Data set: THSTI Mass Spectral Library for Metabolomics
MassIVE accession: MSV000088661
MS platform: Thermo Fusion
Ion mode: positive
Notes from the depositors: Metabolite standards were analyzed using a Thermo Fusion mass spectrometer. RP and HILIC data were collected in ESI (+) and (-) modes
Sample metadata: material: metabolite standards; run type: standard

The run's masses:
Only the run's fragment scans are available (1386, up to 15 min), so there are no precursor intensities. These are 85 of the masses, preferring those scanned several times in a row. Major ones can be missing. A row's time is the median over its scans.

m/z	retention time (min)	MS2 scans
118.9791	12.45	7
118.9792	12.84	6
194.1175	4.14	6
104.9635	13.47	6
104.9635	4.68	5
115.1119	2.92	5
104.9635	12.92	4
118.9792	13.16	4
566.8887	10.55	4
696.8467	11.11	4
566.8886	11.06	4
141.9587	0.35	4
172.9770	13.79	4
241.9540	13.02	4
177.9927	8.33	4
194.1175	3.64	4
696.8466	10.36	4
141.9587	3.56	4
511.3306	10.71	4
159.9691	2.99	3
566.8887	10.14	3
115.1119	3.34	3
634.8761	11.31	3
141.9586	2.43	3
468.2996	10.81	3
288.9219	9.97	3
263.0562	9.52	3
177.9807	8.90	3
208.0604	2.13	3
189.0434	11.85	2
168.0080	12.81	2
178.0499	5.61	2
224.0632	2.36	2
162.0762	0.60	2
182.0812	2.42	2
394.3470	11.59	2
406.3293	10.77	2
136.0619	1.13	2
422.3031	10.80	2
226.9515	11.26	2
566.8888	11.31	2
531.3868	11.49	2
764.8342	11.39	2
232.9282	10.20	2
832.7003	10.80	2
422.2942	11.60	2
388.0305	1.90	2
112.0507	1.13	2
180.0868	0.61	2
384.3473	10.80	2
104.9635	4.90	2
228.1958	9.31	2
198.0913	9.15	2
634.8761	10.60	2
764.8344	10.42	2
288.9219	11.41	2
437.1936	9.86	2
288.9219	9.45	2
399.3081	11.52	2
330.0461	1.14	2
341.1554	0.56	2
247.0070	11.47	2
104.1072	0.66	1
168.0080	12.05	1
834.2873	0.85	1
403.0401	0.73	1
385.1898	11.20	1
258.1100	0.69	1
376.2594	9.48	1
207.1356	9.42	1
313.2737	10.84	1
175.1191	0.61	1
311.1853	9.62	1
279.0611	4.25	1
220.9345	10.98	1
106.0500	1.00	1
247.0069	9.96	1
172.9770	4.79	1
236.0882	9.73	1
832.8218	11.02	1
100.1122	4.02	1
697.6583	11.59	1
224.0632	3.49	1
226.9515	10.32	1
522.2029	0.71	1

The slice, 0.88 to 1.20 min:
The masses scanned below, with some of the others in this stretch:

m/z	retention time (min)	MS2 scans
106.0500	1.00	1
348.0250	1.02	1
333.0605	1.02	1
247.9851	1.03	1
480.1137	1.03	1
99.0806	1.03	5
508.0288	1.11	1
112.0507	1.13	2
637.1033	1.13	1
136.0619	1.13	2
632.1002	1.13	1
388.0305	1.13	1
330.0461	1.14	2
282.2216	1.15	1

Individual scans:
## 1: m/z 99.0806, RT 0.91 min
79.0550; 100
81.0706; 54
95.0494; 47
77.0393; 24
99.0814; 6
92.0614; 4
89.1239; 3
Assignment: C6H11O+; most likely C6H10O as [M+H]+. No structure assigned.

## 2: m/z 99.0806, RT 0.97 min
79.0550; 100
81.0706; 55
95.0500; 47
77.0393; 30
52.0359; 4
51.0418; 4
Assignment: C6H11O+; most likely C6H10O as [M+H]+. No structure assigned.

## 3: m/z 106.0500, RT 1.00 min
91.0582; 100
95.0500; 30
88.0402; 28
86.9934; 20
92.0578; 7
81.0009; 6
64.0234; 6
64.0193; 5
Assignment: The ion is C3H8NO3+. Some main peaks are unassigned, so the spectrum may be mixed.

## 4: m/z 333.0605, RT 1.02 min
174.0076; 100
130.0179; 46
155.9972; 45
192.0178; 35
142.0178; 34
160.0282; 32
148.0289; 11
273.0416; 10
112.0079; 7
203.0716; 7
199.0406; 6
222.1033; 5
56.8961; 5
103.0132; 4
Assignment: Reads as calcium adduct ion (CaC10H17N2O8+).

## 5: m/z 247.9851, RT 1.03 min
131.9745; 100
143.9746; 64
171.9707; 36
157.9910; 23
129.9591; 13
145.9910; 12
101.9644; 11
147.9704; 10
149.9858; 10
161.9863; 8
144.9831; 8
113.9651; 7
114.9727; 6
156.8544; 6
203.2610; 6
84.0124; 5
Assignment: Likely inorganic or metal-containing ion.

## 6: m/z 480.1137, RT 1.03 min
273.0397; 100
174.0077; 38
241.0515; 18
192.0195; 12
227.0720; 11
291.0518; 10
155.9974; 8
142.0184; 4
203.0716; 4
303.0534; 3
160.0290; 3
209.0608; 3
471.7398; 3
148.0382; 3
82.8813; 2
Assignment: Tentative composition C21H22NO12+.
Peak assignments:
  227.0720 = C14H11O3+
  241.0515 = C14H9O4+
  273.0397 = C14H9O6+
  291.0518 = C14H11O7+

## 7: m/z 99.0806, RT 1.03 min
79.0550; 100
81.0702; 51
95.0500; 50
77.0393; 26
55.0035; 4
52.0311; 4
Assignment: C6H11O+; most likely C6H10O as [M+H]+. No structure assigned.

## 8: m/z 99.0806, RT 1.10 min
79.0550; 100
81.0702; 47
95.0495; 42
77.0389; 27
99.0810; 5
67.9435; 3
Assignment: C6H11O+; most likely C6H10O as [M+H]+. No structure assigned.

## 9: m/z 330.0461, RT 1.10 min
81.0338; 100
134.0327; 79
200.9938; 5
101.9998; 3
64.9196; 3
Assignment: Tentatively 2'-deoxycytidine 5'-monophosphate, Nc1ccn(C2CC(O)C(COP(=O)(O)O)O2)c(=O)n1 (C9H14N3O7P, [M+Na]+). Likely class: Pyrimidine nucleotides.
Peak assignments:
  81.0338 = C5H5O+
  134.0327 = C4H5N3NaO+
  200.9938 = C5H7NaO5P+
Possible structures for C9H14N3O7P [M+Na]+ (probability):
  2'-deoxycytidine 5'-monophosphate, Nc1ccn(C2CC(O)C(COP(=O)(O)O)O2)c(=O)n1: 0.64
  not listed: 0.36

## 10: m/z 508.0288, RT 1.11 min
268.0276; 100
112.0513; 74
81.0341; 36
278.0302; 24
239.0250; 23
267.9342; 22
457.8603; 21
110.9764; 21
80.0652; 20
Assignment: Fragments with one fitting formula: 112.0513 C4H6N3O+, 81.0341 C5H5O+.

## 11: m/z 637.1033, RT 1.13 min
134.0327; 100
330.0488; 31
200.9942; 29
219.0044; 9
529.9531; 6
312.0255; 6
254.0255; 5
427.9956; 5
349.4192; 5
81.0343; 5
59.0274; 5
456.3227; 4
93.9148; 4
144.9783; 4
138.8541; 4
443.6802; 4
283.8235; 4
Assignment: Elutes with scan 9, and the two masses fit one molecule, C9H14N3O7P, as [M+Na]+ there and [2M+Na]+ here. Tentatively 2'-deoxycytidine 5'-monophosphate, Nc1ccn(C2CC(O)C(COP(=O)(O)O)O2)c(=O)n1 (C9H14N3O7P, [2M+Na]+). Likely class: Pyrimidine nucleotides. Another ion of the same compound would help confirm this.
Peak assignments:
  81.0343 = C5H5O+
  134.0327 = C4H5N3NaO+

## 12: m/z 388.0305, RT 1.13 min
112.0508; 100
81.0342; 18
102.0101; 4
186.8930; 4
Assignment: [M+H]+ of C9H15N3O10P2; a weak lead is 2'-Deoxycytidine 3',5'-diphosphate, Nc1ccn(C2CC(OP(=O)(O)O)C(COP(=O)(O)O)O2)c(=O)n1 or something close to it.
Peak assignments:
  81.0342 = C5H5O+
  112.0508 = C4H6N3O+

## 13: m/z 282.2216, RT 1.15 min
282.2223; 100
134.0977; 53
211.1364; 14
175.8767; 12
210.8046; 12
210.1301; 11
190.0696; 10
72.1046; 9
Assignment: C20H28N+; most likely C20H27N as [M+H]+. No structure assigned.
Peak assignments:
  134.0977 = C9H12N+
  211.1364 = C15H17N+•
  282.2223 = C20H28N+ (precursor)
Possible structures for C20H27N [M+H]+ (probability):
  N-phenyl-4-(2,4,4-trimethylpentan-2-yl)aniline, CC(C)(C)CC(C)(C)c1ccc(Nc2ccccc2)cc1: 0.11
  not listed: 0.89

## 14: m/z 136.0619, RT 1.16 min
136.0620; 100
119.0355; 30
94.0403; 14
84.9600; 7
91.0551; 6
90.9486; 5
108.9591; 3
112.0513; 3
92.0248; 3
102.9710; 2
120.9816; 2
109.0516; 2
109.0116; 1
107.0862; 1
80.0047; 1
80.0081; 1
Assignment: The ion is C5H6N5+. This scan alone may not settle the call.
Peak assignments:
  92.0248 = C4H2N3+
  94.0403 = C4H4N3+
  109.0516 = C4H5N4+
  119.0355 = C5H3N4+
  136.0620 = C5H6N5+ (precursor)

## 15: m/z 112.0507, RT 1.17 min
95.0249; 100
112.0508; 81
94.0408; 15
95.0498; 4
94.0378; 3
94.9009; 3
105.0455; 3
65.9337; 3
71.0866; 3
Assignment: Tentatively Cytosine, N=c1ccnc(O)[nH]1 (C4H5N3O, [M+H]+).
Peak assignments:
  94.0408 = C4H4N3+
  95.0249 = C4H3N2O+
  112.0508 = C4H6N3O+ (precursor)
Possible structures for C4H5N3O [M+H]+ (probability):
  Cytosine, N=c1ccnc(O)[nH]1: 0.70
  not listed: 0.30

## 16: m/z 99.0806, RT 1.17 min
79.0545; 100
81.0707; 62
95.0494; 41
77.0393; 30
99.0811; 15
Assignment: C6H11O+; most likely C6H10O as [M+H]+. No structure assigned.

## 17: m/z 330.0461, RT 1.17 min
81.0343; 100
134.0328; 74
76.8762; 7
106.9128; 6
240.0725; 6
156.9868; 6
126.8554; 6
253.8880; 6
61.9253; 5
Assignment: Tentatively 2'-deoxycytidine 5'-monophosphate, Nc1ccn(C2CC(O)C(COP(=O)(O)O)O2)c(=O)n1 (C9H14N3O7P, [M+Na]+).
Peak assignments:
  81.0343 = C5H5O+
  134.0328 = C4H5N3NaO+
Possible structures for C9H14N3O7P [M+Na]+ (probability):
  2'-deoxycytidine 5'-monophosphate, Nc1ccn(C2CC(O)C(COP(=O)(O)O)O2)c(=O)n1: 0.64
  2'-Deoxycytidine-3'-monophosphate, Nc1ccn(C2CC(OP(=O)(O)O)C(CO)O2)c(=O)n1: 0.09
  Nc1ccn(C2OC(COP(=O)(O)O)CC2O)c(=O)n1: 0.08
  not listed: 0.19

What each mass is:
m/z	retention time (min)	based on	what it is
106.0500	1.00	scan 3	probably C3H8NO3+ (the spectrum may be mixed)
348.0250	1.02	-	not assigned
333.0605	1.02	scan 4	probably a calcium adduct ion
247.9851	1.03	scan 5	probably an inorganic or metal-containing ion
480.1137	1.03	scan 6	tentatively C21H22NO12+
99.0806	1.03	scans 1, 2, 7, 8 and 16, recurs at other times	probably C6H10O [M+H]+ (perhaps background, or a peak's tail)
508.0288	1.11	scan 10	not assigned
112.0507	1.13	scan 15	tentatively Cytosine, C4H5N3O [M+H]+
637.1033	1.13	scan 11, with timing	probably [2M+Na]+ of the molecule that gives 330.0461 (tentatively 2'-deoxycytidine 5'-monophosphate)
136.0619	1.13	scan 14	probably C5H6N5+
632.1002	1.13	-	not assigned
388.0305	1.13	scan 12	tentatively 2'-Deoxycytidine 3',5'-diphosphate or an isomer, C9H15N3O10P2 [M+H]+
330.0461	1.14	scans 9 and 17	tentatively 2'-deoxycytidine 5'-monophosphate, C9H14N3O7P [M+Na]+
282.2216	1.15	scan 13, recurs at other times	probably C20H27N [M+H]+ (perhaps background, or a peak's tail)

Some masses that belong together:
- At 1.14 min, 2 masses probably come from one molecule, tentatively 2'-deoxycytidine 5'-monophosphate (C9H14N3O7P): 330.0461 [M+Na]+ and 637.1033 [2M+Na]+.